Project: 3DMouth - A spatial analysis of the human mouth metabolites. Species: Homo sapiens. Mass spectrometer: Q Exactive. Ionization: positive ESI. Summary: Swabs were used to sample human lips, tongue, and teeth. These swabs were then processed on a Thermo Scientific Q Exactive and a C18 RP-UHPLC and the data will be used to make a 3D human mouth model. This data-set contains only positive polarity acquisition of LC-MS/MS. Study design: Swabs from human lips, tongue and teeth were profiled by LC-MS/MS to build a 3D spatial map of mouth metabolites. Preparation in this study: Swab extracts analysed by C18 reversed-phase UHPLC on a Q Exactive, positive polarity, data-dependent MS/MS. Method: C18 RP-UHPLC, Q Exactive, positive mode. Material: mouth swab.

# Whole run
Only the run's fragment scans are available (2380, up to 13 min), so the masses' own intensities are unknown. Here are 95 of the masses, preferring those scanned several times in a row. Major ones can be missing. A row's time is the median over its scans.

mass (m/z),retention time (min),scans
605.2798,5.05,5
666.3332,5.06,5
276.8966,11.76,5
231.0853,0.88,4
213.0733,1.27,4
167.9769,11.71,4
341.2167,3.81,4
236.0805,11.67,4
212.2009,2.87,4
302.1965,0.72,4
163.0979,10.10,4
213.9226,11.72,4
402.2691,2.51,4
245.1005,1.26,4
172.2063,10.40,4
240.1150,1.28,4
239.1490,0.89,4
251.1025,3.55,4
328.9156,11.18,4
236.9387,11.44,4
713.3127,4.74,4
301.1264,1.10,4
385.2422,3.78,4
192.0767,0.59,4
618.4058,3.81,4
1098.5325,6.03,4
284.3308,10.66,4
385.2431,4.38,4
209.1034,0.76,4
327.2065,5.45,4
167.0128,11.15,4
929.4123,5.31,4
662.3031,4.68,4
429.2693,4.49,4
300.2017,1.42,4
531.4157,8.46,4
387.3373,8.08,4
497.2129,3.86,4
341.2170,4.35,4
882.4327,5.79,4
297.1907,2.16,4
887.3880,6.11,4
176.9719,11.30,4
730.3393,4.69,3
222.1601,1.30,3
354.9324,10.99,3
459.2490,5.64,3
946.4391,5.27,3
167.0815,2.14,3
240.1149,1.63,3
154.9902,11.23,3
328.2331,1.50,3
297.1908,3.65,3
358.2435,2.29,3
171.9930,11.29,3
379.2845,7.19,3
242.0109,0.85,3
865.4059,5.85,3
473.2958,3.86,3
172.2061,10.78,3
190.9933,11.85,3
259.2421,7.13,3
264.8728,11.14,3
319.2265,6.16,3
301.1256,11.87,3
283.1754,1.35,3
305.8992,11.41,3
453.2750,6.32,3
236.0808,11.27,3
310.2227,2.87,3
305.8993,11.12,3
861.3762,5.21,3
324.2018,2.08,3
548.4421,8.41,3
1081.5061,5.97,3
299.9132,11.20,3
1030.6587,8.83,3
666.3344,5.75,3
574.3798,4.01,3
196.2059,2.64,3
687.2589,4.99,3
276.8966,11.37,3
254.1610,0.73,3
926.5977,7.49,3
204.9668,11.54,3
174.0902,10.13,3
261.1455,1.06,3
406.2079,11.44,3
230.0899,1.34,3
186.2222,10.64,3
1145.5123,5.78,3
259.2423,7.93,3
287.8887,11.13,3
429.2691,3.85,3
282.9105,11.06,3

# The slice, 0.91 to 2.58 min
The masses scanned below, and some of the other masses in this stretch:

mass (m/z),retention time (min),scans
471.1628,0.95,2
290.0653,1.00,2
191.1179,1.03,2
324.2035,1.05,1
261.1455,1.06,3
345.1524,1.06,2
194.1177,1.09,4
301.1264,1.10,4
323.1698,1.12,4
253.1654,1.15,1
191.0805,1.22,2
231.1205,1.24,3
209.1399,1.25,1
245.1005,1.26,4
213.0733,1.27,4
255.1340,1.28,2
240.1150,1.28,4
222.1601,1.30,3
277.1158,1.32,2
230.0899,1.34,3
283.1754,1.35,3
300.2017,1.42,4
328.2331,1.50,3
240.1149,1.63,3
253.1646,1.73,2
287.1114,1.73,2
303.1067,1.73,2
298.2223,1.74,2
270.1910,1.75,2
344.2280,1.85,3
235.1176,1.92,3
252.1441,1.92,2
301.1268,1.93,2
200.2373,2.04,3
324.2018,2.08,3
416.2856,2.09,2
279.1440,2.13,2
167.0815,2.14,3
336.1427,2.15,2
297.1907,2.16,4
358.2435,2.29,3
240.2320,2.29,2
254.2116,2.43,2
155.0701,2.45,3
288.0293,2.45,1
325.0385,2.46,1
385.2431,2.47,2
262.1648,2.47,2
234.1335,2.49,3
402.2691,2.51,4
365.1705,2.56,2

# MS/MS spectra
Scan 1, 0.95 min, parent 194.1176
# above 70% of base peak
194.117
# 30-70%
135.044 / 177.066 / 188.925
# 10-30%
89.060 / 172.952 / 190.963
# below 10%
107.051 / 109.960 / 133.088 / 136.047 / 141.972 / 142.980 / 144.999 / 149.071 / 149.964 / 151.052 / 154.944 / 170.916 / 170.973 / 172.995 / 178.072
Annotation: The ion is C11H16NO2+.

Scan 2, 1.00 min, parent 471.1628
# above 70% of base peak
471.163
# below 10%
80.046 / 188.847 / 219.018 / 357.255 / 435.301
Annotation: The ion is C20H32KO10+. This ion alone may not settle the call.

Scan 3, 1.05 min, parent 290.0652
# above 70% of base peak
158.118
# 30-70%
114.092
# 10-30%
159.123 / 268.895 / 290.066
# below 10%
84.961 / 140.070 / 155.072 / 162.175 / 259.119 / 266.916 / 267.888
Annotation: Ion formula probably C10H13KN5O3+. This ion alone may not settle the call.

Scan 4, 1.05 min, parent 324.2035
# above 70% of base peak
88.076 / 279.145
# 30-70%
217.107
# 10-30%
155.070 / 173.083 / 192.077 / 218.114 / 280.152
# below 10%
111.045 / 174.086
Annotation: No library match. Candidate ion formulas, none certain: C14H30NO7+ 0.12. Precursor loses C2H7N to 279.145. Small ions: 88.076 C4H10NO+.

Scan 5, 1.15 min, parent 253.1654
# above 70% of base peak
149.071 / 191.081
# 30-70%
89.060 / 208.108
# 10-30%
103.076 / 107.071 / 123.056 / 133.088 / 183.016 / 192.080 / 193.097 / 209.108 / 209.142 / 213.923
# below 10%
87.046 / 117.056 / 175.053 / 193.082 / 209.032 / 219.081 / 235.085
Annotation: The ion is C11H25O6+. This scan alone may not settle the call. Much of the strong signal is not assigned to this ion.

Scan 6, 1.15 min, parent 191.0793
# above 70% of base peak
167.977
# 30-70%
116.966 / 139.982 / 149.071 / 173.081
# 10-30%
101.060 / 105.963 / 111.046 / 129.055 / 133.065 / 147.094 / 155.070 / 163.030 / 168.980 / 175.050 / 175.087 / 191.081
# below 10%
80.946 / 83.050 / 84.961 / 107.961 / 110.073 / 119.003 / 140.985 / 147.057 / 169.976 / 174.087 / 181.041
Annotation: Ion formula probably C10H11N2O2+. This ion alone may not settle the call. Much of the strong signal is not assigned to this ion.

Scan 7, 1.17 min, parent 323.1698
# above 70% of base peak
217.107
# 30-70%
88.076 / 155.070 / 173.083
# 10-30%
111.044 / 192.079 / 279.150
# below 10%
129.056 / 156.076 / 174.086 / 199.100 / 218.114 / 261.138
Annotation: Ion formula probably C14H27O8+. (p = 0.89).
Fragment ions: 111.044: C6H7O2+; 129.056: C6H9O3+; 217.107: C10H17O5+

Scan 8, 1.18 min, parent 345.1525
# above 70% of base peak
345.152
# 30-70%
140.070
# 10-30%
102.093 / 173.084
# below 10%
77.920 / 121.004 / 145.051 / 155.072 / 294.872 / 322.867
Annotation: Ion formula probably C14H26NaO8+. This ion alone may not settle the call.

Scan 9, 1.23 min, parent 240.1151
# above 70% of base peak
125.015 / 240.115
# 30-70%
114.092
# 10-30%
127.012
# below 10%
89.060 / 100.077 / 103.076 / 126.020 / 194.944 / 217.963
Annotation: Ion formula probably C13H19ClNO+. (p = 0.69).
Fragment ions: 100.077: C5H10NO+; 114.092: C6H12NO+; 125.015: C7H6Cl+; 240.115: precursor

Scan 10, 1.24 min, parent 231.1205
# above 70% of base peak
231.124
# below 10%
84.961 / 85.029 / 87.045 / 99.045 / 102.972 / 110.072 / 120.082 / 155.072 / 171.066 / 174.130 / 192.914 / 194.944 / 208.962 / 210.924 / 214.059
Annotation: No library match. Formula: undetermined.

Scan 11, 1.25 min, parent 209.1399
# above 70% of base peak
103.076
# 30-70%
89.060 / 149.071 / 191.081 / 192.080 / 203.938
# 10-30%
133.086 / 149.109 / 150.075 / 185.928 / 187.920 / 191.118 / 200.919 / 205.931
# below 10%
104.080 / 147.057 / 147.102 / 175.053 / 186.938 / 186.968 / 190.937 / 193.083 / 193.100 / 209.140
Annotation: [M+H]+ of C9H20O5, probably COCCOCCOCCOCCO. Much of the strong signal is not assigned to this ion.

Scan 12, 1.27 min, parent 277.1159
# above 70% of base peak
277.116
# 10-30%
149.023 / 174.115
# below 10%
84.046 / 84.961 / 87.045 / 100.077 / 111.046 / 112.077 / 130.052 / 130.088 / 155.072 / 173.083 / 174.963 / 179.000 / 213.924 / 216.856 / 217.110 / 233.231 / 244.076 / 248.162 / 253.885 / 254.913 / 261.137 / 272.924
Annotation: Tentatively Cc1ccc(NC(=O)OCCOCCO)cc1N or a related isomer (C12H18N2O4, [M+Na]+). (p = 0.50). Class: Benzene and substituted derivatives. This ion alone may not settle the call.
Fragment ions: 84.046: C4H6NO+; 87.045: C4H7O2+; 100.077: C5H10NO+; 111.046: C6H7O2+; 112.077: C6H10NO+; 130.052: C5H8NO3+; 130.088: C6H12NO2+; 149.023: C8H5O3+; 277.116: precursor

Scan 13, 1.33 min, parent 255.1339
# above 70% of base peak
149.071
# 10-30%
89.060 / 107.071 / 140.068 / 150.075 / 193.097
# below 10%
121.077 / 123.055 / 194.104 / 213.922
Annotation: Elutes with scan 12, and together they fit one molecule, C12H18N2O4, as [M+Na]+ there and [M+H]+ here. Tentatively Cc1ccc(NC(=O)OCCOCCO)cc1N or a related isomer (C12H18N2O4, [M+H]+). (p = 0.51). Class: Benzene and substituted derivatives.
Fragment ions: 89.060: C4H9O2+; 107.071: C4H11O3+; 121.077: C7H9N2+; 123.055: C6H7N2O+; 149.071: C8H9N2O+; 193.097: C10H13N2O2+
Candidates for C12H18N2O4 [M+H]+, with the chance of each: Cc1ccc(NC(=O)OCCOCCO)cc1N: 0.39; Cc1ccc(N)cc1NC(=O)OCCOCCO: 0.21; Cc1c(N)cccc1NC(=O)OCCOCCO: 0.15; none of these: 0.25

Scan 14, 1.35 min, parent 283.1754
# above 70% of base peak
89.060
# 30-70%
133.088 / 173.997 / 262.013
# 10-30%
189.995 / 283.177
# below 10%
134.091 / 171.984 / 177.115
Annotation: [M+H]+ of C12H26O7; best candidate, uncertain: Hexaethylene glycol, OCCOCCOCCOCCOCCOCCO. (p = 0.69). Class: Organooxygen compounds.
Fragment ions: 89.060: C4H9O2+; 283.177: precursor
Candidates for C12H26O7 [M+H]+, with the chance of each: Hexaethylene glycol, OCCOCCOCCOCCOCCOCCO: 0.69; none of these: 0.31

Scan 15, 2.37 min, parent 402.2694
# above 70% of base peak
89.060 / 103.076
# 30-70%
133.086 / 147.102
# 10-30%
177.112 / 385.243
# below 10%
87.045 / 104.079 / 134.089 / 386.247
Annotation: [M+NH4]+ of C17H36O9, probably COCCOCCOCCOCCOCCOCCOCCOCCO. (p = 0.77). Class: Organooxygen compounds.
Fragment ions: 87.045: C4H7O2+; 89.060: C4H9O2+; 103.076: C5H11O2+ (*CCOCCOC); 147.102: C7H15O3+ (*CCOCCOCCOC); 177.112: C8H17O4+; 385.243: C17H37O9+
Candidates for C17H36O9 [M+NH4]+, with the chance of each: COCCOCCOCCOCCOCCOCCOCCOCCO: 0.77; none of these: 0.23

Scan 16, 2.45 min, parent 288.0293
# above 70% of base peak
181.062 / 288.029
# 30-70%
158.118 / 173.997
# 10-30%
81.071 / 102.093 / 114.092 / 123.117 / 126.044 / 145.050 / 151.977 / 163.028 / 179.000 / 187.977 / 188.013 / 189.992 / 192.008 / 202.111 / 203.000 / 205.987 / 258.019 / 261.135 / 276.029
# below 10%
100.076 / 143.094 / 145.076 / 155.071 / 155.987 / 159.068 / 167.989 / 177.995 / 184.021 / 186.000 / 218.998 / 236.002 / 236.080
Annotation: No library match. Formula: undetermined. Precursor loses CH2O to 258.019. Small ions: 81.071 C6H9+.

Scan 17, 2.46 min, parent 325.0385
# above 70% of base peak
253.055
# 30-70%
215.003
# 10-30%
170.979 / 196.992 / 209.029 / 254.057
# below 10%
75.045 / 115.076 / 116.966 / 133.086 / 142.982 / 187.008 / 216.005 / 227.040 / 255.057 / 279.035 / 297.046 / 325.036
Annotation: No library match. Candidate ion formulas, none certain: C14H14ClN2O3S+ 0.14.

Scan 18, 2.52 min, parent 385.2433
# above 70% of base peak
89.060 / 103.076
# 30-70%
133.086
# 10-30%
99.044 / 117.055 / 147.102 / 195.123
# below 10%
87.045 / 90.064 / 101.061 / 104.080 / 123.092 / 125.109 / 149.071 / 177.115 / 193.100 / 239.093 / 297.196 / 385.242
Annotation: Comes out with scan 15, and together they fit one molecule, C17H36O9, as [M+NH4]+ there and [M+H]+ here. [M+H]+ of C17H36O9; best candidate, uncertain: COCCOCCOCCOCCOCCOCCOCCOCCO. (p = 0.51). Class: Organooxygen compounds.
Fragment ions: 87.045: C4H7O2+; 89.060: C4H9O2+; 99.044: C5H7O2+; 101.061: C5H9O2+; 103.076: C5H11O2+; 117.055: C5H9O3+; 147.102: C7H15O3+; 193.100: C15H13+; 195.123: C8H19O5+; 385.242: precursor
Candidates for C17H36O9 [M+H]+, with the chance of each: COCCOCCOCCOCCOCCOCCOCCOCCO: 0.51; none of these: 0.49

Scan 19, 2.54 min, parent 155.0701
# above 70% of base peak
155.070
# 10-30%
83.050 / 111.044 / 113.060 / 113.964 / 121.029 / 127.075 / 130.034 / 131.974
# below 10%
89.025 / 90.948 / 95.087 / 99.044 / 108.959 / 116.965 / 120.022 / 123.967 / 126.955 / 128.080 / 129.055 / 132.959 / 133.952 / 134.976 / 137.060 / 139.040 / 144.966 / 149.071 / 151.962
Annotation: The ion is C8H11O3+. May be an in-source fragment. (p = 0.98).
Fragment ions: 83.050: C5H7O+; 89.025: C3H5O3+; 99.044: C5H7O2+; 111.044: C6H7O2+; 113.060: C6H9O2+; 121.029: C7H5O2+; 127.075: C7H11O2+; 129.055: C6H9O3+; 137.060: C8H9O2+; 139.040: C7H7O3+

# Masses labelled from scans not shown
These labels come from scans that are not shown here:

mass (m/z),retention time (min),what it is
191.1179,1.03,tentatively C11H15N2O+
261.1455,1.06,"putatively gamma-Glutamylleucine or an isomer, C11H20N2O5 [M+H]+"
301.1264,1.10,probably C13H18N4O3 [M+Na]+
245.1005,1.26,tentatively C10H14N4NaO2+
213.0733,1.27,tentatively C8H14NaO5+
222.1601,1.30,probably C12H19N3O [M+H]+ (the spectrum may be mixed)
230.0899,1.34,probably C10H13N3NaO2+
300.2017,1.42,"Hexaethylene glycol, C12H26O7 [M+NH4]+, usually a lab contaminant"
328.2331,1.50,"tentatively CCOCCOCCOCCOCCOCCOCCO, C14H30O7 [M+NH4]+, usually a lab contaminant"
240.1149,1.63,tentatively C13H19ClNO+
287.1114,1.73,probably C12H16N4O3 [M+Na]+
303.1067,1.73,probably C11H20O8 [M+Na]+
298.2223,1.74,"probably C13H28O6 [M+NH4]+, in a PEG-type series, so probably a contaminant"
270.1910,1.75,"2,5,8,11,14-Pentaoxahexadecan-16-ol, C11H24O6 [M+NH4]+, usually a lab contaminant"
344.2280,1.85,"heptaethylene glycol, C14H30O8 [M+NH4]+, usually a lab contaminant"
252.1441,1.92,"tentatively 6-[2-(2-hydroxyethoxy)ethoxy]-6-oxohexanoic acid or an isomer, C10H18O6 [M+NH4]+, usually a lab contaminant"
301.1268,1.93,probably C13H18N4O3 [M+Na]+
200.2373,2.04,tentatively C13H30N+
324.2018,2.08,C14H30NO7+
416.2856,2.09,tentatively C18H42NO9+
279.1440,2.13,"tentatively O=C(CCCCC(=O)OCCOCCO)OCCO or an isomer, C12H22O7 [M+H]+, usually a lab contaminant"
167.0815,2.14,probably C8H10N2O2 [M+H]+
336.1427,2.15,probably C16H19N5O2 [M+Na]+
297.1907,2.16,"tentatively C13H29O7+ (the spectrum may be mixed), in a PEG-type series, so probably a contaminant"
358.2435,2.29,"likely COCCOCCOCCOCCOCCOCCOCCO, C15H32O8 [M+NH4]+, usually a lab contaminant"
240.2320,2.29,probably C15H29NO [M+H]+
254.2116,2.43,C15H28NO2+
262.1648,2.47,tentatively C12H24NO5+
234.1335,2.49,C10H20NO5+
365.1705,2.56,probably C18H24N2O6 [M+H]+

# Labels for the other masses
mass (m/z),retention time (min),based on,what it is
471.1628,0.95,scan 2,probably C20H32KO10+
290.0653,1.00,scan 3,tentatively C10H13KN5O3+
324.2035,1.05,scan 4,unknown
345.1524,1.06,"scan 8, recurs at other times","tentatively C14H26NaO8+ (perhaps background, or a peak's tail)"
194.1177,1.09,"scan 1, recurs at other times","probably C11H16NO2+ (perhaps background, or a peak's tail)"
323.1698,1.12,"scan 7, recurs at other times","tentatively C14H27O8+ (perhaps background, or a peak's tail)"
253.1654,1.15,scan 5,probably C11H25O6+ (the spectrum may be mixed)
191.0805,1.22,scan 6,tentatively C10H11N2O2+ (the spectrum may be mixed)
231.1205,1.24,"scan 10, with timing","probably [M+Na]+ of the molecule that gives 209.1399 (likely COCCOCCOCCOCCO), usually a lab contaminant"
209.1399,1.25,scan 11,"likely COCCOCCOCCOCCO, C9H20O5 [M+H]+ (the spectrum may be mixed), usually a lab contaminant"
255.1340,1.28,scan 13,"tentatively Cc1ccc(NC(=O)OCCOCCO)cc1N or an isomer, C12H18N2O4 [M+H]+"
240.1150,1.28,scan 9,tentatively C13H19ClNO+
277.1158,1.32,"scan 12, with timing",probably [M+Na]+ of the molecule that gives 255.1340 (tentatively Cc1ccc(NC(=O)OCCOCCO)cc1N or an isomer)
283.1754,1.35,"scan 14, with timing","probably [M+H]+ of the molecule that gives 300.2017 (Hexaethylene glycol), usually a lab contaminant"
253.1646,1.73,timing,"probably [M+H]+ of the molecule that gives 270.1910 (2,5,8,11,14-Pentaoxahexadecan-16-ol), usually a lab contaminant"
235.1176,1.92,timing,"probably [M+H]+ of the molecule that gives 252.1441 (C10H18O6), usually a lab contaminant"
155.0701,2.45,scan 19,C8H11O3+
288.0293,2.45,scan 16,unknown
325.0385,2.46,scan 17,unknown
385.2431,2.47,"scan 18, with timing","probably [M+H]+ of the molecule that gives 402.2691 (likely COCCOCCOCCOCCOCCOCCOCCOCCO), usually a lab contaminant"
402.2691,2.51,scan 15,"likely COCCOCCOCCOCCOCCOCCOCCOCCO, C17H36O9 [M+NH4]+, usually a lab contaminant"

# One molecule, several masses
- At 1.25 min, 2 masses probably come from one molecule, likely COCCOCCOCCOCCO (C9H20O5), usually a lab contaminant: 209.1399 [M+H]+ and 231.1205 [M+Na]+.
- At 1.28 min, 2 masses probably come from one molecule, tentatively Cc1ccc(NC(=O)OCCOCCO)cc1N or an isomer (C12H18N2O4): 255.1340 [M+H]+ and 277.1158 [M+Na]+.
- At 1.42 min, 2 masses probably come from one molecule, Hexaethylene glycol (C12H26O7), usually a lab contaminant: 300.2017 [M+NH4]+ and 283.1754 [M+H]+.
- At 1.75 min, 2 masses probably come from one molecule, 2,5,8,11,14-Pentaoxahexadecan-16-ol (C11H24O6), usually a lab contaminant: 270.1910 [M+NH4]+ and 253.1646 [M+H]+.
- At 1.92 min, 2 masses probably come from one molecule, tentatively 6-[2-(2-hydroxyethoxy)ethoxy]-6-oxohexanoic acid or an isomer (C10H18O6), usually a lab contaminant: 252.1441 [M+NH4]+ and 235.1176 [M+H]+.
- At 2.51 min, 2 masses probably come from one molecule, likely COCCOCCOCCOCCOCCOCCOCCOCCO (C17H36O9), usually a lab contaminant: 402.2691 [M+NH4]+ and 385.2431 [M+H]+.